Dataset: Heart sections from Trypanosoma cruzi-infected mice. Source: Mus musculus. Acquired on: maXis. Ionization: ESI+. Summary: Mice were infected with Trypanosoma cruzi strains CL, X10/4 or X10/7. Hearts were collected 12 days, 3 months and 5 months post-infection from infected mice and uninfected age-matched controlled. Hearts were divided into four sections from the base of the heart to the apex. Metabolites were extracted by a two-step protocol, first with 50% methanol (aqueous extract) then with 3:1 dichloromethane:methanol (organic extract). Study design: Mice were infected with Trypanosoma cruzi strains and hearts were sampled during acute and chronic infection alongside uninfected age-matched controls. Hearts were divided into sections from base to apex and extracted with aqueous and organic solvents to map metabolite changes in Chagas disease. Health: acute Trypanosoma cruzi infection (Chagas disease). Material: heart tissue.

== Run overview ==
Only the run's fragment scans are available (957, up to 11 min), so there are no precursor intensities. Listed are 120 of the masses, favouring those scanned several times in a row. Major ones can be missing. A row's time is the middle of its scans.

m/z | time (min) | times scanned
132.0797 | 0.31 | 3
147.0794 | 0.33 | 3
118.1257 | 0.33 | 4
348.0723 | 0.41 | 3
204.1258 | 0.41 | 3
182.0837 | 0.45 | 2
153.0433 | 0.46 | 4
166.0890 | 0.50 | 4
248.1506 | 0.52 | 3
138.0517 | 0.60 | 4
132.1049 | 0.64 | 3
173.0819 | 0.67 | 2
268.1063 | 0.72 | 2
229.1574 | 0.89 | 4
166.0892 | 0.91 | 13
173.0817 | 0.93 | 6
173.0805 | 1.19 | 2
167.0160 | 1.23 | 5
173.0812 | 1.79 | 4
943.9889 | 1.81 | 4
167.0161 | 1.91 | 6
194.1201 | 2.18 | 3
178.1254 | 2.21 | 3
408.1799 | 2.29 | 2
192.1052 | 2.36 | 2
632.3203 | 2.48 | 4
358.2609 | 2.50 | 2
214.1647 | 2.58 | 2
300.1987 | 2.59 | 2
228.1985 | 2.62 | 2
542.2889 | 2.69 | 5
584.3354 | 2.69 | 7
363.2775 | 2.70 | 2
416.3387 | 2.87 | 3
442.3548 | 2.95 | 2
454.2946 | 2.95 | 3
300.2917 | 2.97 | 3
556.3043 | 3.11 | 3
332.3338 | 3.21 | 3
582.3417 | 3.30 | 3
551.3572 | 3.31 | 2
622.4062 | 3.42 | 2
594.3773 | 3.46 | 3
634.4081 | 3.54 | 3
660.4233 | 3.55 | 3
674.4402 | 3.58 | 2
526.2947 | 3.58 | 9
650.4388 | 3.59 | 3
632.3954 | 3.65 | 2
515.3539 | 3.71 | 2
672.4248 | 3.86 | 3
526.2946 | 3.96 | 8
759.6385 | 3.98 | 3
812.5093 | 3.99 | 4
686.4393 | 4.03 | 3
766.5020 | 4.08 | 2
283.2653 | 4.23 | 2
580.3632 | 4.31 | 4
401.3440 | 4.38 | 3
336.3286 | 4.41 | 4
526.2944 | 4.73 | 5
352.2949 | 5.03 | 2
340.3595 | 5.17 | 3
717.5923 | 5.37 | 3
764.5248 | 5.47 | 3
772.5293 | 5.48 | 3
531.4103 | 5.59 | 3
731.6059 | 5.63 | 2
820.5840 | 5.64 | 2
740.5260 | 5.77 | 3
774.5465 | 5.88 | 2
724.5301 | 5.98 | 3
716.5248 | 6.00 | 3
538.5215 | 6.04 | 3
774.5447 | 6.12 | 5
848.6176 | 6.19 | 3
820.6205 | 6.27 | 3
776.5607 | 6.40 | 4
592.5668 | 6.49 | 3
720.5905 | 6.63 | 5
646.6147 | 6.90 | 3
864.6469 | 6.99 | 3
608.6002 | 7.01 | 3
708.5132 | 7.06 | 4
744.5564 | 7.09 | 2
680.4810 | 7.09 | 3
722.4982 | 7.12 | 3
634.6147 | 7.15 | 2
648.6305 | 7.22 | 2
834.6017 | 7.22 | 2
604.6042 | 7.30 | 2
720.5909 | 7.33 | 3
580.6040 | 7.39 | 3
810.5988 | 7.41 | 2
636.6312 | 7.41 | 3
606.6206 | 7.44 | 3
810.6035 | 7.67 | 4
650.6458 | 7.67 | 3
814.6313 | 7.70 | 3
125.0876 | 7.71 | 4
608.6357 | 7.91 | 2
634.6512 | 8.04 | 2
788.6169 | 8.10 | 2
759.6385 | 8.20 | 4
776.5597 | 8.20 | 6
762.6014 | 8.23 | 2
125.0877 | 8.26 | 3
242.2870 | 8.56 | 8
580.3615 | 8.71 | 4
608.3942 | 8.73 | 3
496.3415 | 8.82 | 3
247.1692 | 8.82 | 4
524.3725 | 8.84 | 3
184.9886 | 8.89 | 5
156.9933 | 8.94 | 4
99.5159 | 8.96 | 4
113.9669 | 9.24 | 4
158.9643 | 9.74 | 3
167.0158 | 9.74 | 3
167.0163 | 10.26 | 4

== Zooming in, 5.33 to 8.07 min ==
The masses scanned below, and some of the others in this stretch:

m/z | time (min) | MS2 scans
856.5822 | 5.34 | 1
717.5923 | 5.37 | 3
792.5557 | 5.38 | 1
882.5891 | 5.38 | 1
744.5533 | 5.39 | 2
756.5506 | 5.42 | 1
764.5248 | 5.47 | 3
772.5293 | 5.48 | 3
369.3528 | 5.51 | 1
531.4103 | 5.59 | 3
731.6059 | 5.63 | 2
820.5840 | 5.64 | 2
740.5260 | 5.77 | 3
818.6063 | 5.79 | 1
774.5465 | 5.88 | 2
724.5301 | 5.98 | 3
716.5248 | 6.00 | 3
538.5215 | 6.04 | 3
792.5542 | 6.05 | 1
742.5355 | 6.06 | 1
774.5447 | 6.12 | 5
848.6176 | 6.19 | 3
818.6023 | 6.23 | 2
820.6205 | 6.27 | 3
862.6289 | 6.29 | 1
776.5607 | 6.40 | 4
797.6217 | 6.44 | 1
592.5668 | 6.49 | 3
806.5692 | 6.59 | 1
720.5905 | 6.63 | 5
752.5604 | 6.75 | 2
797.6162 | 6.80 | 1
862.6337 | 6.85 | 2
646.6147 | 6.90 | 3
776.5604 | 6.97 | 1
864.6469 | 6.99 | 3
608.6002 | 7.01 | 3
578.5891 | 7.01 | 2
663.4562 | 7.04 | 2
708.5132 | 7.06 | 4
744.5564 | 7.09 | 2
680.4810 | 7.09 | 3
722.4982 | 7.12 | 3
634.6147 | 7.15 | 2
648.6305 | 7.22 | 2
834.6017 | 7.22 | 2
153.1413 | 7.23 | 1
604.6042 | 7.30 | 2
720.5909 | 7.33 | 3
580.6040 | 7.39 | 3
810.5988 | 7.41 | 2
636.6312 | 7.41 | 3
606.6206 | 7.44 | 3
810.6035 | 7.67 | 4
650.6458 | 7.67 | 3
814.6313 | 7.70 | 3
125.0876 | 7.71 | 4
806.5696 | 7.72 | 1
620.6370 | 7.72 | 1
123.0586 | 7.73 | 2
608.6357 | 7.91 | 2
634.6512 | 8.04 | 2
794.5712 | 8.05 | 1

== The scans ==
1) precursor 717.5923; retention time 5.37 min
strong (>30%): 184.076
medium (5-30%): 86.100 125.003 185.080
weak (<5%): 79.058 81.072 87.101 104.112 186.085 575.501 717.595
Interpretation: A weak lead: SM 35:1;O2, C40H82N2O6P, [M]+. Estimated probability 0.54.

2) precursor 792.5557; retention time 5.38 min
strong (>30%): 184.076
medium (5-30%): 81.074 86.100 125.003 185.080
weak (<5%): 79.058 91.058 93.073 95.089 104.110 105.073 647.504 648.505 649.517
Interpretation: Best ion formula, uncertain: C45H79NO8P+. A better scan would help confirm this. Estimated probability 0.62.

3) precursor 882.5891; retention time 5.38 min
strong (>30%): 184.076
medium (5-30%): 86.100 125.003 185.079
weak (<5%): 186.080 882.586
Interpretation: Best ion formula, uncertain: C52H83NO8P+. What was isolated is the M+2 isotope of that ion. Estimated probability 0.66.

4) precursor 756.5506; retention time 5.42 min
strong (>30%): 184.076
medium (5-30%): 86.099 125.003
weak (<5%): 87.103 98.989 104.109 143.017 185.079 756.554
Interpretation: Lipid PC 34:3 (C42H78NO8P, [M+H]+); chains and positions are not fixed. Estimated probability 0.97.

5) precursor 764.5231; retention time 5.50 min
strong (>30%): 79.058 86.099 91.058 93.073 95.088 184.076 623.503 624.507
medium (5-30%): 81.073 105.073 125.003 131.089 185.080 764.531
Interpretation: The ion is C43H75NO8P+. A better scan would help confirm this.

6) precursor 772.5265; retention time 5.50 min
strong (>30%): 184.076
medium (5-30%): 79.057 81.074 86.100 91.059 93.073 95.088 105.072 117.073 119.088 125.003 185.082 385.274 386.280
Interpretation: Best ion formula, uncertain: C45H75NO7P+. This ion alone may not settle the call. Estimated probability 0.55.

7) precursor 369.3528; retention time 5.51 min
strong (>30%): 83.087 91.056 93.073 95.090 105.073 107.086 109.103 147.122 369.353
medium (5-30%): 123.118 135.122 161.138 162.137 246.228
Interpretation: Best ion formula, uncertain: C27H45+. Much of the strong signal is not assigned to this ion.

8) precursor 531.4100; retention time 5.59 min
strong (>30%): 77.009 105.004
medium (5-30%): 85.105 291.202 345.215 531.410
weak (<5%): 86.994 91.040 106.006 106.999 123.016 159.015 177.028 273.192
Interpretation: The ion is C30H59O5S+. A better scan would help confirm this. Much of the strong signal is not assigned to this ion.

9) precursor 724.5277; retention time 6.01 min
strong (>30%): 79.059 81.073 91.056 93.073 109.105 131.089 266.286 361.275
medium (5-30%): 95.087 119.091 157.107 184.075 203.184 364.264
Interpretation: The ion is C41H75NO7P+.

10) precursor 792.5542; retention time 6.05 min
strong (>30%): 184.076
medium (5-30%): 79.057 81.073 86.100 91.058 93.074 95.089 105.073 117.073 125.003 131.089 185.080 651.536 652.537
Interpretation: The ion is C45H79NO8P+. Estimated probability 0.98. Likely class: Glycerophospholipids. A better scan would help confirm this.
Assigned peaks:
m/z 651.536 C43H71O4+

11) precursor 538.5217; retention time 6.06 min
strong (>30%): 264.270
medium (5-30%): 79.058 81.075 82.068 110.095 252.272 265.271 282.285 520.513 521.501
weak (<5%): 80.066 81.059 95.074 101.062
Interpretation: Likely the lipid Cer 34:1;O2 (C34H67NO3, [M+H]+). Estimated probability 0.75.
Assigned peaks:
m/z 520.513 C34H66NO2+ (loss of H2O)
m/z 264.270 C18H34N+
m/z 252.272 C17H34N+
m/z 110.095 C7H12N+

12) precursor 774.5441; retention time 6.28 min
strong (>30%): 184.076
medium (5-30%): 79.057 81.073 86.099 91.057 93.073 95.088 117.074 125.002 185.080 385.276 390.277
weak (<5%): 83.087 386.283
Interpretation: Best ion formula, uncertain: C45H77NO7P+. A better scan would help confirm this. Estimated probability 0.89.
Assigned peaks:
m/z 83.087 C6H11+

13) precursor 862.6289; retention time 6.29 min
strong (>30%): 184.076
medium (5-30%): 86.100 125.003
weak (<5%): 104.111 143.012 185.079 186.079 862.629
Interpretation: Likely formula C50H88NO8P ([M+H]+, ion C50H89NO8P+). A better scan would help confirm this. Estimated probability 0.83.

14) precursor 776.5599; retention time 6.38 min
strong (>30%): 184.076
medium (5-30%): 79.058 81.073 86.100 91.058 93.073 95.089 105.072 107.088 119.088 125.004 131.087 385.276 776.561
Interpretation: The ion is C45H79NO7P+. Estimated probability 0.96. Likely class: Glycerophospholipids. A better scan would help confirm this.
Assigned peaks:
m/z 776.561 precursor
m/z 131.087 C10H11+
m/z 105.072 C8H9+

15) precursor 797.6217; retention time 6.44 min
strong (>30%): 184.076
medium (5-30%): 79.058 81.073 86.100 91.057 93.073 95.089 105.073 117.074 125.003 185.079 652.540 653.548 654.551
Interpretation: Best ion formula, uncertain: C45H86N2O7P+. This ion alone may not settle the call. Estimated probability 0.83.
Assigned peaks:
m/z 652.540 C39H75NO4P+

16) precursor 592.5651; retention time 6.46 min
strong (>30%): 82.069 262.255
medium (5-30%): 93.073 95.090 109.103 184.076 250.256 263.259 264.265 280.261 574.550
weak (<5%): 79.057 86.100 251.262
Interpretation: A weak lead: Cer 38:2;O2, C38H73NO3, [M+H]+. Estimated probability 0.59.
Assigned peaks:
m/z 574.550 C38H72NO2+ (loss of H2O)
m/z 280.261 C18H34NO+
m/z 262.255 C18H32N+
m/z 250.256 C17H32N+
m/z 109.103 C8H13+

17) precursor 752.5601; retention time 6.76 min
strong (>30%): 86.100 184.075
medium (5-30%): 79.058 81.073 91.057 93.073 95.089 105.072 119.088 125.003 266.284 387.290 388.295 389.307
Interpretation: Best ion formula, uncertain: C43H79NO7P+. Estimated probability 0.88. Likely class: Glycerophospholipids. A better scan would help confirm this.
Assigned peaks:
m/z 389.307 C25H41O3+
m/z 388.295 C21H43NO3P+
m/z 387.290 C25H39O3+
m/z 266.284 C18H36N+

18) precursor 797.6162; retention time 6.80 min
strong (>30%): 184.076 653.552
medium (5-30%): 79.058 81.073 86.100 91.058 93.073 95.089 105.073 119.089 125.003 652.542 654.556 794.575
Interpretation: Best ion formula, uncertain: C45H86N2O7P+. This ion alone may not settle the call. Estimated probability 0.54.
Assigned peaks:
m/z 652.542 C39H75NO4P+

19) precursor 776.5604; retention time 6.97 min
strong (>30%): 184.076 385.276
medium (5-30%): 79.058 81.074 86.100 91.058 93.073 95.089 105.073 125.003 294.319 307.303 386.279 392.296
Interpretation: The ion is C45H79NO7P+. Estimated probability 0.94. Likely class: Glycerophospholipids. A better scan would help confirm this.
Assigned peaks:
m/z 307.303 C21H39O+
m/z 294.319 C20H40N+

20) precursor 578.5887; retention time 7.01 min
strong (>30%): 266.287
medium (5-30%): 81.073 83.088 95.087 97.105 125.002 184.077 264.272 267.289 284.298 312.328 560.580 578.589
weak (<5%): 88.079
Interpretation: The ion is C38H76NO2+. Estimated probability 0.97.
Assigned peaks:
m/z 578.589 precursor
m/z 560.580 C38H74NO+ (loss of H2O)
m/z 312.328 C20H42NO+
m/z 284.298 C18H38NO+
m/z 266.287 C18H36N+
m/z 95.087 C7H11+

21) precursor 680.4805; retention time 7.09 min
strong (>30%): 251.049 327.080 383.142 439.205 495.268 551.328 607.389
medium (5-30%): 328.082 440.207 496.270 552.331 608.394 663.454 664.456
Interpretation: [M+NH4]+ of C42H63O4P, probably Tris(2,4-di-tert-butylphenyl)phosphate, CC(C)(C)c1ccc(OP(=O)(Oc2ccc(C(C)(C)C)cc2C(C)(C)C)Oc2ccc(C(C)(C)C)cc2C(C)(C)C)c(C(C)(C)C)c1. Estimated probability 0.83. Likely class: Organic phosphoric acids and derivatives.
Candidates for C42H63O4P [M+NH4]+, with the chance of each:
0.83 Tris(2,4-di-tert-butylphenyl)phosphate, CC(C)(C)c1ccc(OP(=O)(Oc2ccc(C(C)(C)C)cc2C(C)(C)C)Oc2ccc(C(C)(C)C)cc2C(C)(C)C)c(C(C)(C)C)c1
0.17 not listed
Assigned peaks:
m/z 664.456 C41H63NO4P+ (loss of CH4)
m/z 663.454 C42H64O4P+ (loss of NH3)
m/z 607.389 C38H56O4P+ (loss of C4H11N)
m/z 551.328 C34H48O4P+
m/z 495.268 C30H40O4P+
m/z 439.205 C26H32O4P+
m/z 383.142 C22H24O4P+

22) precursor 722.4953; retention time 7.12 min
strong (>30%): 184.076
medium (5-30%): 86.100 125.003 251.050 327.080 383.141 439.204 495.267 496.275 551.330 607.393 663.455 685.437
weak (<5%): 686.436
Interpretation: Likely the lipid PC 29:1;O2 (C37H72NO10P, [M+H]+). Estimated probability 0.85.
Assigned peaks:
m/z 663.455 C35H68O9P+ (loss of C2H5NO)
m/z 607.393 C31H60O9P+
m/z 551.330 C27H52O9P+
m/z 495.267 C23H44O9P+

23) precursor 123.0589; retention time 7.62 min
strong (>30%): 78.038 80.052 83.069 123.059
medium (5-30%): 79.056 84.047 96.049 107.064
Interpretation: Precursor loses HNCO to 80.052, CH3NO to 78.038. No formula scored well. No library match.

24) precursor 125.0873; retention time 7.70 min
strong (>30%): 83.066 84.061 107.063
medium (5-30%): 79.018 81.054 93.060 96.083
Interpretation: Precursor loses CH4O to 93.060. Small ions: 96.083 C6H10N+. No formula scored well. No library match.

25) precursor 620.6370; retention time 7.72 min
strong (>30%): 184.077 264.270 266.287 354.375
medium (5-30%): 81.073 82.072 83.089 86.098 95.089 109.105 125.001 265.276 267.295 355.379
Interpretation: Formula candidates: C41H82NO2+, score 0.88. Under C41H82NO2+: assigned product ions: 354.375 C23H48NO+, 266.287 C18H36N+, 264.270 C18H34N+, 86.098 C5H12N+. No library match.

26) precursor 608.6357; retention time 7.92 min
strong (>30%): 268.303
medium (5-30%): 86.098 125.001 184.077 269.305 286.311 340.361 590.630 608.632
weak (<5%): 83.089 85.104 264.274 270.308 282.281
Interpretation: Likely formula C40H81NO2 ([M+H]+, ion C40H82NO2+). Estimated probability 0.73.
Candidates for C40H81NO2 [M+H]+, with the chance of each:
0.15 N-[(2S,3R)-3-hydroxyoctadecan-2-yl]docosanamide, CCCCCCCCCCCCCCCCCCCCCC(=O)NC(C)C(O)CCCCCCCCCCCCCCC
0.85 not listed
Assigned peaks:
m/z 608.632 precursor
m/z 590.630 C40H80NO+ (loss of H2O)
m/z 340.361 C22H46NO+
m/z 286.311 C18H40NO+
m/z 268.303 C18H38N+

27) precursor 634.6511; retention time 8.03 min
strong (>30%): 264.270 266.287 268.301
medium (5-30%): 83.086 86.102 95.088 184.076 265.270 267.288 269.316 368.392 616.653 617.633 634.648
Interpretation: A weak lead: Cer 42:0;O2, C42H85NO3, [M+H-H2O]+. Estimated probability 0.54.
Assigned peaks:
m/z 368.392 C24H50NO+
m/z 268.301 C18H38N+
m/z 266.287 C18H36N+
m/z 264.270 C18H34N+
m/z 83.086 C6H11+

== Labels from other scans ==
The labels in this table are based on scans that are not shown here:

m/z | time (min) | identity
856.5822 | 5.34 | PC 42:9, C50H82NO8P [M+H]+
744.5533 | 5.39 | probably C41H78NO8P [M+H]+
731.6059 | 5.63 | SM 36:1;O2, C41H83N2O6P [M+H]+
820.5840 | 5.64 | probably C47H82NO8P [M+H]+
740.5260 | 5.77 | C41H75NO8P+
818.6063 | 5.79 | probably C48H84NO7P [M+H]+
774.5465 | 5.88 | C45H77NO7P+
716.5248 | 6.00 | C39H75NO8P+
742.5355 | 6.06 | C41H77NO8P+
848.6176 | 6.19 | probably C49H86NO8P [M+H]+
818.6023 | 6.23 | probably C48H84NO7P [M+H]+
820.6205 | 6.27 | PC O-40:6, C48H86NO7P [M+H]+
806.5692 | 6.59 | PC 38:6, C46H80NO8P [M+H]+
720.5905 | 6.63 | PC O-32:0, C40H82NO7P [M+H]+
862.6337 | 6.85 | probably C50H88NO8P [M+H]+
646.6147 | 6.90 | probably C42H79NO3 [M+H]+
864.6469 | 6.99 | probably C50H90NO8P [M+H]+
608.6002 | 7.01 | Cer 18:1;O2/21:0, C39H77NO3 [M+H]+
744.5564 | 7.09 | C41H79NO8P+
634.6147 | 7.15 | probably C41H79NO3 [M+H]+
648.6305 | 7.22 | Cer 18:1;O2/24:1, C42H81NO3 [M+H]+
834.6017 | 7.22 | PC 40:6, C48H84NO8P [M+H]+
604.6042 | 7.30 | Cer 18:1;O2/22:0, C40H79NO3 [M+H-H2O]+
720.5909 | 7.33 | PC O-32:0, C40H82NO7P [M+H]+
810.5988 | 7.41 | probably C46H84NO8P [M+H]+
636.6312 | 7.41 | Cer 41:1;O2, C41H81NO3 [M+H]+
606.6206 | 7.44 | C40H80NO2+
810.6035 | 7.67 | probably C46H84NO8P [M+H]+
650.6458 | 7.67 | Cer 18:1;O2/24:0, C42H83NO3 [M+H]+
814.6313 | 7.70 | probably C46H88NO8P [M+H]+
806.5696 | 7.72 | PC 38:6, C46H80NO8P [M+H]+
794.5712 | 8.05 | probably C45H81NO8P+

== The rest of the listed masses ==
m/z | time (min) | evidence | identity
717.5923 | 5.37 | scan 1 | tentatively SM 35:1;O2, C40H82N2O6P [M]+
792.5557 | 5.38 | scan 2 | tentatively C45H79NO8P+
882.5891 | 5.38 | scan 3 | perhaps an isotope peak of C52H83NO8P+
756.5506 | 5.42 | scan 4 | PC 34:3, C42H78NO8P [M+H]+
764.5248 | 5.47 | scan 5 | probably C43H75NO8P+
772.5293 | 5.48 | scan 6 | tentatively C45H75NO7P+
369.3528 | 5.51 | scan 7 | tentatively C27H45+ (the spectrum may be mixed)
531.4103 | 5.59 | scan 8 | probably C30H59O5S+ (the spectrum may be mixed)
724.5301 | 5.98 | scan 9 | probably C41H75NO7P+
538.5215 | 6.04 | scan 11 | likely Cer 34:1;O2, C34H67NO3 [M+H]+
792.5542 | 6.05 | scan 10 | probably C45H79NO8P+
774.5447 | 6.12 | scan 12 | tentatively C45H77NO7P+
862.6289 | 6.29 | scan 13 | probably C50H88NO8P [M+H]+
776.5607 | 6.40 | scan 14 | probably C45H79NO7P+
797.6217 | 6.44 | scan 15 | tentatively C45H86N2O7P+
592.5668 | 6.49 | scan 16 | tentatively Cer 38:2;O2, C38H73NO3 [M+H]+
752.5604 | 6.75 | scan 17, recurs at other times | tentatively C43H79NO7P+ (perhaps background, or a peak's tail)
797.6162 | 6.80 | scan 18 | tentatively C45H86N2O7P+
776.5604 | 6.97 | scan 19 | probably C45H79NO7P+
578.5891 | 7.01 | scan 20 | C38H76NO2+
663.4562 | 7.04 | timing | probably [M+H]+ of the molecule that gives 680.4810 (likely Tris(2,4-di-tert-butylphenyl)phosphate), usually a lab contaminant
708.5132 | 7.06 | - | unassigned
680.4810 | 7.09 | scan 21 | likely Tris(2,4-di-tert-butylphenyl)phosphate, C42H63O4P [M+NH4]+, usually a lab contaminant
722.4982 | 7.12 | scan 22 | likely PC 29:1;O2, C37H72NO10P [M+H]+
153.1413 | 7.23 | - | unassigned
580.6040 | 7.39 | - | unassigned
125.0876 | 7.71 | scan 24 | unassigned
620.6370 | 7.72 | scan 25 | unassigned
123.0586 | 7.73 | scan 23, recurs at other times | unassigned (perhaps background, or a peak's tail)
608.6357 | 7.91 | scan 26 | probably C40H81NO2 [M+H]+
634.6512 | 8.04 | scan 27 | tentatively Cer 42:0;O2, C42H85NO3 [M+H-H2O]+

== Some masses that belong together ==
- At 7.09 min, 2 masses probably come from one molecule, likely Tris(2,4-di-tert-butylphenyl)phosphate (C42H63O4P), usually a lab contaminant: 680.4810 [M+NH4]+ and 663.4562 [M+H]+.